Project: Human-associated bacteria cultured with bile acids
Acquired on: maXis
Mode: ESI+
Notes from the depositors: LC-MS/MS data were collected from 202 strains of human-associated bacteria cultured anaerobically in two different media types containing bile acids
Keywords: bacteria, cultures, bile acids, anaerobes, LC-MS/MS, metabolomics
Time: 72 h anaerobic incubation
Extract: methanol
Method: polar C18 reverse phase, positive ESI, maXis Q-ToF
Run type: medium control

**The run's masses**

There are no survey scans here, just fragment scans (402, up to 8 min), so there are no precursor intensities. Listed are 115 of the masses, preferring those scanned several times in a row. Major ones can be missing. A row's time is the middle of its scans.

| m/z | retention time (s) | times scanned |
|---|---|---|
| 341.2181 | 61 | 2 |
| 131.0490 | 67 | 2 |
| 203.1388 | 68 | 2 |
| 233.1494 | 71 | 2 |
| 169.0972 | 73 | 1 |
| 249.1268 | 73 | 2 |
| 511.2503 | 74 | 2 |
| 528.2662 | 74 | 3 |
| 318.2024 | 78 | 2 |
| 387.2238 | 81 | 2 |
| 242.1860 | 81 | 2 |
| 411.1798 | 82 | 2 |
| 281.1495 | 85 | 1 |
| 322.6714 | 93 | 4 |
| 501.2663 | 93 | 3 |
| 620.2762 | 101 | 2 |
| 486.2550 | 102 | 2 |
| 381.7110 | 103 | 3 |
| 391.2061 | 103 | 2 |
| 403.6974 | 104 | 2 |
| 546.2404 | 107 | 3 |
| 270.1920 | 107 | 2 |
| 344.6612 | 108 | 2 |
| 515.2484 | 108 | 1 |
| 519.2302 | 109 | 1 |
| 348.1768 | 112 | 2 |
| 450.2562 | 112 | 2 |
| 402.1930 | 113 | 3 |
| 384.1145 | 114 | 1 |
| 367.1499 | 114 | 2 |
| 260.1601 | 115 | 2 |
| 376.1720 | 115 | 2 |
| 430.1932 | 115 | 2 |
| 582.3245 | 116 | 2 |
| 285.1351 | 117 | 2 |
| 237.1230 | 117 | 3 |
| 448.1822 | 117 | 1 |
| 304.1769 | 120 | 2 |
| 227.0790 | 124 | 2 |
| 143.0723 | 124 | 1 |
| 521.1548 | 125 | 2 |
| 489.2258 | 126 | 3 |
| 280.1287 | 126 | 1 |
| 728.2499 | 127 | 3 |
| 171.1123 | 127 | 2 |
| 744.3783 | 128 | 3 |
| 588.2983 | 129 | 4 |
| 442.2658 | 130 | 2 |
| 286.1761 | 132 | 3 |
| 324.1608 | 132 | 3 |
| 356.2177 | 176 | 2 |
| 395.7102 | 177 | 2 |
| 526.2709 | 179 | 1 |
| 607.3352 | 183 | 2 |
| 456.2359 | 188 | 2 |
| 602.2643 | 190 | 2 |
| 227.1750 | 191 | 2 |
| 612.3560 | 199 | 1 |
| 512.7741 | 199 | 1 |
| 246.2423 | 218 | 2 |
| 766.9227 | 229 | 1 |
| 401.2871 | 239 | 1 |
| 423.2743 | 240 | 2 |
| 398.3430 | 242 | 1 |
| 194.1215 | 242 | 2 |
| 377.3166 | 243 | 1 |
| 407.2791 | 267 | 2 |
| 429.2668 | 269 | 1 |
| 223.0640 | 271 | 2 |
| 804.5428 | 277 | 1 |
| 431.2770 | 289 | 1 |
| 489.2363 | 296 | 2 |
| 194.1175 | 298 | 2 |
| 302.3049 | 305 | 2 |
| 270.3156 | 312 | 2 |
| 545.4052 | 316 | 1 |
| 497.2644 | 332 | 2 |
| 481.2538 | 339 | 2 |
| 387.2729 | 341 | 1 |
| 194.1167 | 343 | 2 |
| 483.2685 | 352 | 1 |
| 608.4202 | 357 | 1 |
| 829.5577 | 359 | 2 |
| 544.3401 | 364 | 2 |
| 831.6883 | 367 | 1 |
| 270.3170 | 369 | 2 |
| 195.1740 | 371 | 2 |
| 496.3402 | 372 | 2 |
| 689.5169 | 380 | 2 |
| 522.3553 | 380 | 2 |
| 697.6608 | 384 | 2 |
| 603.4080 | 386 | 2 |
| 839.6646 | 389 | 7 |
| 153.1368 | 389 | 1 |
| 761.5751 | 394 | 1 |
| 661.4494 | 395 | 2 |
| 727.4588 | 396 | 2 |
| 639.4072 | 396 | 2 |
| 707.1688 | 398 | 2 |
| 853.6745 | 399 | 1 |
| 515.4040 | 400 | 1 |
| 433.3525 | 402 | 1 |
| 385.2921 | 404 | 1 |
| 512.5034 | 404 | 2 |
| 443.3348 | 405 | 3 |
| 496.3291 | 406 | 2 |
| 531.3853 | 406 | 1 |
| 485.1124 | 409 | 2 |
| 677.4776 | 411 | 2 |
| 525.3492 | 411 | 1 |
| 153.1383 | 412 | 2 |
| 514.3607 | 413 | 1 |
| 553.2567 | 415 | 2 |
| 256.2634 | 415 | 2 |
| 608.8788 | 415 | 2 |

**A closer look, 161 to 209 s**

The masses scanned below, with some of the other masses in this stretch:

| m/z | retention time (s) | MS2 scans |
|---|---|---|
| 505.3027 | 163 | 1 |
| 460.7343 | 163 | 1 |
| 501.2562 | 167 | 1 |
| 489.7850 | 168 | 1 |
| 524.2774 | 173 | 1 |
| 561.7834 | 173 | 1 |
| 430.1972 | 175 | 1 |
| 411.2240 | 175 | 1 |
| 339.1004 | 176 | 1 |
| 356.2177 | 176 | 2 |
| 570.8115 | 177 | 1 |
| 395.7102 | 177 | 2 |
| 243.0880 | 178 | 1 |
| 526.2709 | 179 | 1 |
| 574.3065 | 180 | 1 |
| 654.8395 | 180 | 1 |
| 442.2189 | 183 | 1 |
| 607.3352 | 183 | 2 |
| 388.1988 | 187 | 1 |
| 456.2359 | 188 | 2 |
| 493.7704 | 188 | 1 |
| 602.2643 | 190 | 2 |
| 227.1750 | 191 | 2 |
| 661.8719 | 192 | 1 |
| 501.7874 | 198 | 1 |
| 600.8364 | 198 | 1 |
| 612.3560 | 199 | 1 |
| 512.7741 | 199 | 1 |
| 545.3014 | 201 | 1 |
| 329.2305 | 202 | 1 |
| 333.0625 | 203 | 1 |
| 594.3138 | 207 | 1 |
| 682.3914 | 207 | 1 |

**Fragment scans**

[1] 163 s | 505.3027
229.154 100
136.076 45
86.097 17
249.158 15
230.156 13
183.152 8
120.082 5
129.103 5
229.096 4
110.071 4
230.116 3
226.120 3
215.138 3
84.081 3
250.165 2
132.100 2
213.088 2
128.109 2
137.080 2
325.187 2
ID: [M+H]+ of C26H40N4O6; a weak lead is CCC(C)C(NC(=O)C1CCCN1C(=O)C(NC(=O)C(N)Cc1ccc(O)cc1)C(C)CC)C(=O)O or something close to it. (p = 0.53).
Possible structures for C26H40N4O6 [M+H]+ (probability): CCC(C)C(NC(=O)C1CCCN1C(=O)C(NC(=O)C(N)Cc1ccc(O)cc1)C(C)CC)C(=O)O (38%) | CCC(C)C(NC(=O)C1CCCN1C(=O)C(CC(C)C)NC(=O)C(N)Cc1ccc(O)cc1)C(=O)O (in silico) (3%) | CCC(C)C(NC(=O)C(N)Cc1ccc(O)cc1)C(=O)N1CCCC1C(=O)NC(CC(C)C)C(=O)O (in silico) (3%) | none of these (56%)
Fragment ions: m/z 86.097 C5H12N+ | m/z 110.071 C5H8N3+ | m/z 129.103 C6H13N2O+ | m/z 136.076 C8H10NO+ | m/z 229.096 C13H13N2O2+ | m/z 229.154 C11H21N2O3+

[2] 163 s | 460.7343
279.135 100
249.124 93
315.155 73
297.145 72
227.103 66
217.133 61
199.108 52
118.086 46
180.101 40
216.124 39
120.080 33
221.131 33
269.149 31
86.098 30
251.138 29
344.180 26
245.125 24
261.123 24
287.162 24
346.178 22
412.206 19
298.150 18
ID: Small ions: 120.080 C8H10N+, 118.086 C5H12NO2+.

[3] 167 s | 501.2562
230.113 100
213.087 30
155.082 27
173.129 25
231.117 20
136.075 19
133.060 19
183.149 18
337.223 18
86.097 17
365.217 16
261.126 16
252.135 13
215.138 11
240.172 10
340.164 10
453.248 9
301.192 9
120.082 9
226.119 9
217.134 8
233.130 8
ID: Small ions: 86.097 C5H12N+. Formula candidates: C22H37N4O9+, score 0.10.

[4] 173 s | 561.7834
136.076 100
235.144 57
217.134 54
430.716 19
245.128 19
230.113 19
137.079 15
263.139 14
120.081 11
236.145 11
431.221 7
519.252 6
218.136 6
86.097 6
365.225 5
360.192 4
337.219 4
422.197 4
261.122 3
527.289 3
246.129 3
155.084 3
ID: Small ions: 120.081 C8H10N+, 86.097 C5H12N+.

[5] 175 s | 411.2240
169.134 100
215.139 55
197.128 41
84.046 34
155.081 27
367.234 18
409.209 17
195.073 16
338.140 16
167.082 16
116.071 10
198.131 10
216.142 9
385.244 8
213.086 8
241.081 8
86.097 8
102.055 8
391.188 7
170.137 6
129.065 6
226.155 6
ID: Ion formula probably C19H31N4O6+. A better scan would help confirm this. (p = 0.77).
Fragment ions: m/z 86.097 C5H12N+ | m/z 102.055 C4H8NO2+ | m/z 116.071 C5H10NO2+ | m/z 129.065 C5H9N2O2+ | m/z 155.081 C7H11N2O2+ | m/z 167.082 C8H11N2O2+ | m/z 169.134 C9H17N2O+ | m/z 195.073 C4H11N4O5+ | m/z 197.128 C10H17N2O2+ | m/z 213.086 C9H13N2O4+ (C10H18N2O2 lost) | m/z 215.139 C10H19N2O3+ (C9H12N2O3 lost) | m/z 226.155 C11H20N3O2+ (C8H11NO4 lost) | m/z 241.081 C10H13N2O5+ (C9H18N2O lost) | m/z 367.234 C18H31N4O4+ (CO2 lost)

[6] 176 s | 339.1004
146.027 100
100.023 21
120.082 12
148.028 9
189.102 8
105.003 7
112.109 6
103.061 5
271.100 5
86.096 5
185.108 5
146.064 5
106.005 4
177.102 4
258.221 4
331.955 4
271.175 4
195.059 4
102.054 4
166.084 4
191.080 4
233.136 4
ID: C15H19N2O5S+; most likely C15H18N2O5S as [M+H]+. No structure assigned. A better scan would help confirm this. (p = 0.75).
Fragment ions: m/z 86.096 C5H12N+ | m/z 146.027 C5H8NO2S+ (C10H11NO3 lost) | m/z 146.064 C6H12NOS+ (C9H7NO4 lost) | m/z 177.102 C10H13N2O+ (C5H6O4S lost) | m/z 189.102 C11H13N2O+ (C4H6O4S lost) | m/z 271.100 C13H19O4S+ (C2N2O lost)

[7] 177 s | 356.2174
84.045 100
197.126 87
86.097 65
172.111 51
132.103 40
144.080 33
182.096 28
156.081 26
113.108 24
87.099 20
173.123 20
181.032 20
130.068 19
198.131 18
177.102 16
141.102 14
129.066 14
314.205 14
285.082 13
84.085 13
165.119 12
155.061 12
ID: Ion formula probably C17H30N3O5+. (p = 0.57).
Fragment ions: m/z 84.045 C4H6NO+ | m/z 86.097 C5H12N+ | m/z 113.108 C6H13N2+ | m/z 129.066 C5H9N2O2+ | m/z 141.102 C7H13N2O+ | m/z 144.080 C10H10N+ | m/z 156.081 C11H10N+ | m/z 172.111 C12H14N+ | m/z 177.102 C10H13N2O+ (C7H17NO4 lost) | m/z 182.096 C13H12N+

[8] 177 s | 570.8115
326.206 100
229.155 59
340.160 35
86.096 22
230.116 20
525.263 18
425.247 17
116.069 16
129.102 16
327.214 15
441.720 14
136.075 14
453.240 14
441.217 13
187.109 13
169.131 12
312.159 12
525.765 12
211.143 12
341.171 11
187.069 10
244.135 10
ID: Small ions: 129.102 C6H13N2O+, 86.096 C5H12N+.

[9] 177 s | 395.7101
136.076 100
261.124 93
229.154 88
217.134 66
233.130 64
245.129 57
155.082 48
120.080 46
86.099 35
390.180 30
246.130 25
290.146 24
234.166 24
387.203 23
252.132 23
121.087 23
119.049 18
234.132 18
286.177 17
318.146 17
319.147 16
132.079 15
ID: Small ions: 136.076 C8H10NO+.

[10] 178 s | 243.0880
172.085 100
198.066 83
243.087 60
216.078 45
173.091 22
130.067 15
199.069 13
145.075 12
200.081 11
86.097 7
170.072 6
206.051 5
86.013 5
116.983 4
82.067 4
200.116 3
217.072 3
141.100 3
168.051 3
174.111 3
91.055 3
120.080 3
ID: Ion formula C12H11N4O2+; adduct and structure open. A better scan would help confirm this.

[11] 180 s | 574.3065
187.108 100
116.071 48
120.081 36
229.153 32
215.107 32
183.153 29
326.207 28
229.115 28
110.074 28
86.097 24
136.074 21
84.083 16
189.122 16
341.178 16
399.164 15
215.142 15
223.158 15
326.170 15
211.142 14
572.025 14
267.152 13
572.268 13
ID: Small ions: 120.081 C8H10N+, 116.071 C5H10NO2+, 86.097 C5H12N+.

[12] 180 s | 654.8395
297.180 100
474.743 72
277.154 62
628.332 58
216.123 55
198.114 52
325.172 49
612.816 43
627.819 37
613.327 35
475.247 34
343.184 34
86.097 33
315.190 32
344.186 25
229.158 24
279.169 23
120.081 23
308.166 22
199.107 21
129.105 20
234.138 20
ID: Small ions: 120.081 C8H10N+, 86.097 C5H12N+.

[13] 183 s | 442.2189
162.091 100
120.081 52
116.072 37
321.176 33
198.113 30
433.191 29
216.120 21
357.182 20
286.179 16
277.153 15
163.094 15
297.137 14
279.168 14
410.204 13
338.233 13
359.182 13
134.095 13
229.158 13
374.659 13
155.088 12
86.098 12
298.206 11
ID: Small ions: 120.081 C8H10N+.

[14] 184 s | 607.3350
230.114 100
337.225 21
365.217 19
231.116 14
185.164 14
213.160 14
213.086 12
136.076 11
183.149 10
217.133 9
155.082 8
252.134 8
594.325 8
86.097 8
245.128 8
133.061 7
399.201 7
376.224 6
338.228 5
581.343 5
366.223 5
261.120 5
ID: Small ions: 136.076 C8H10NO+, 86.097 C5H12N+.

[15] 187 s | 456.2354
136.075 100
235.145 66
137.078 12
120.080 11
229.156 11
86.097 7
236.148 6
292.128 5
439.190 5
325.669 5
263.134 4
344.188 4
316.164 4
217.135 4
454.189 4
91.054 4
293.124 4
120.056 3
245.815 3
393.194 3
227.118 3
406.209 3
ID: Small ions: 120.080 C8H10N+, 86.097 C5H12N+.

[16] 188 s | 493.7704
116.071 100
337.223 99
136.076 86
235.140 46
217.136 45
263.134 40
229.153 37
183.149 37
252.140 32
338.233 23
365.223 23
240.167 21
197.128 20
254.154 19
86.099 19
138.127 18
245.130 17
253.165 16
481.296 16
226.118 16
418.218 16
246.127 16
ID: Small ions: 138.127 C9H16N+, 136.076 C8H10NO+, 116.071 C5H10NO2+.

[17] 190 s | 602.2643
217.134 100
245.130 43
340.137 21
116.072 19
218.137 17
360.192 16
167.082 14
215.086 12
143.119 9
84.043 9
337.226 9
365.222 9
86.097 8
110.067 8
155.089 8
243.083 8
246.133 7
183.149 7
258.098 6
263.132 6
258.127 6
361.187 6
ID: C29H40N5O7S+; most likely C29H39N5O7S as [M+H]+. No structure assigned. A better scan would help confirm this. (p = 0.91).
Possible structures for C29H39N5O7S [M+H]+ (probability): CSCCC(NC(=O)C1CCC(=O)N1)C(=O)N1CCCC1C(=O)NC(Cc1ccccc1)C(=O)N1CCCC1C(=O)O (in silico) (20%) | none of these (80%)
Fragment ions: m/z 86.097 C5H12N+ | m/z 143.119 C7H15N2O+ | m/z 155.089 C9H15S+ | m/z 167.082 C8H11N2O2+ | m/z 183.149 C10H19N2O+ | m/z 217.134 C13H17N2O+ | m/z 243.083 C15H15OS+ | m/z 340.137 C20H22NO2S+ | m/z 361.187 C18H25N4O4+

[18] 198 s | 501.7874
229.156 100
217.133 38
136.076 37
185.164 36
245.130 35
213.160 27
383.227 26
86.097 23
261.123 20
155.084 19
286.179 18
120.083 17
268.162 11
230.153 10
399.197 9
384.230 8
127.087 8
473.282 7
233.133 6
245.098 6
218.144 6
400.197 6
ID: Small ions: 127.087 C6H11N2O+, 86.097 C5H12N+.

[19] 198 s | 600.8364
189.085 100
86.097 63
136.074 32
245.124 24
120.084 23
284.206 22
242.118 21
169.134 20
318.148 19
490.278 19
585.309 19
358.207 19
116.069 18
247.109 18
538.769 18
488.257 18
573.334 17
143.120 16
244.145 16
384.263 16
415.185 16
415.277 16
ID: Small ions: 169.134 C9H17N2O+, 86.097 C5H12N+.

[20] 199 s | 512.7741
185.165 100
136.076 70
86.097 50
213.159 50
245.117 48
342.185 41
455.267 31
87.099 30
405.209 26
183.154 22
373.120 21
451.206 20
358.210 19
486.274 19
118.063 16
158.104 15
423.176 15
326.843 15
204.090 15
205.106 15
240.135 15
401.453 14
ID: Small ions: 86.097 C5H12N+.

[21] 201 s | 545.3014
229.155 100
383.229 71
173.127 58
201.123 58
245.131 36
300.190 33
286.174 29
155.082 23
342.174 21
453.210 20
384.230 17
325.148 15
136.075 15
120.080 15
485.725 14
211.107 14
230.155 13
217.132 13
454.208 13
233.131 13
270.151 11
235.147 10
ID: Small ions: 120.080 C8H10N+.

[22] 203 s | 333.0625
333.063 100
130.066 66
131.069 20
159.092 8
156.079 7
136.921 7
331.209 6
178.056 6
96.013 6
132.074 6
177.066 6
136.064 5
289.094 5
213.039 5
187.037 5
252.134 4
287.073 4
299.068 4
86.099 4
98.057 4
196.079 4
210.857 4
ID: [M+Na]+ of C12H14N4O4S; probably Sulfadimethoxine, COc1cc(NS(=O)(=O)c2ccc(N)cc2)nc(OC)n1 or a near isomer. This ion alone may not settle the call. (p = 0.76).
Fragment ions: m/z 98.057 C3H9NNaO+ | m/z 130.066 C9H8N+ | m/z 159.092 C10H11N2+ (C2H3N2NaO4S lost) | m/z 177.066 C9H9N2O2+ (C3H5N2NaO2S lost) | m/z 187.037 C9H8NaO3+ (C3H6N4OS lost) | m/z 196.079 C10H14NOS+ (C2N3NaO3 lost) | m/z 213.039 C8H6N4NaO2+ (C4H8O2S lost) | m/z 287.073 C11H12N4NaO4+ (CH2S lost) | m/z 333.063 precursor

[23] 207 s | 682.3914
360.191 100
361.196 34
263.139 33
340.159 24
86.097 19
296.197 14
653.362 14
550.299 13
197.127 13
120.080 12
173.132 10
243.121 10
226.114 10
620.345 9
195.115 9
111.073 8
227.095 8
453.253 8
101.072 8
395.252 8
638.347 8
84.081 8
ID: Small ions: 173.132 C13H17+, 120.080 C8H10N+, 86.097 C5H12N+, 84.081 C5H10N+.

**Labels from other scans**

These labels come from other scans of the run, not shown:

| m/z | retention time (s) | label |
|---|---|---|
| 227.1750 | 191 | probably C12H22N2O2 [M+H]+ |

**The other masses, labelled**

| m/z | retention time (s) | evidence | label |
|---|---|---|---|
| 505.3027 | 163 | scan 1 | tentatively CCC(C)C(NC(=O)C1CCCN1C(=O)C(NC(=O)C(N)Cc1ccc(O)cc1)C(C)CC)C(=O)O or an isomer, C26H40N4O6 [M+H]+ |
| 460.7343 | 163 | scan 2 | unknown |
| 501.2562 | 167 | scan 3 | unknown |
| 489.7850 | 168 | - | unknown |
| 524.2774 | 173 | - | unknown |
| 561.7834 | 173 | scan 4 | unknown |
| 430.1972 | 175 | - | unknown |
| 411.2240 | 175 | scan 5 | tentatively C19H31N4O6+ |
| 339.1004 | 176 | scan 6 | probably C15H18N2O5S [M+H]+ |
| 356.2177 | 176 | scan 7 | tentatively C17H30N3O5+ |
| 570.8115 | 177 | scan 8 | unknown |
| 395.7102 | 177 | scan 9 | unknown |
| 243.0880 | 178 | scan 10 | probably C12H11N4O2+ |
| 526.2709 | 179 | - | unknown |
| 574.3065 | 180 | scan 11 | unknown |
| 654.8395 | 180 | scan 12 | unknown |
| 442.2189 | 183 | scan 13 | unknown |
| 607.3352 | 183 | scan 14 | unknown |
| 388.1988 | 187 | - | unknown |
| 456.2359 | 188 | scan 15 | unknown |
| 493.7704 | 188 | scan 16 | unknown |
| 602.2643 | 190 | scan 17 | probably C29H39N5O7S [M+H]+ |
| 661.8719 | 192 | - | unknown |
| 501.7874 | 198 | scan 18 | unknown |
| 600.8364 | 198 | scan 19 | unknown |
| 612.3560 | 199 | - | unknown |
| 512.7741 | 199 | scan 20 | unknown |
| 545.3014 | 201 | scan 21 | unknown |
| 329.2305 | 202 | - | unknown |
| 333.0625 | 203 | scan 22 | likely Sulfadimethoxine or an isomer, C12H14N4O4S [M+Na]+, often an added standard |
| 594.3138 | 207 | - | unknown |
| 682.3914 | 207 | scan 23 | unknown |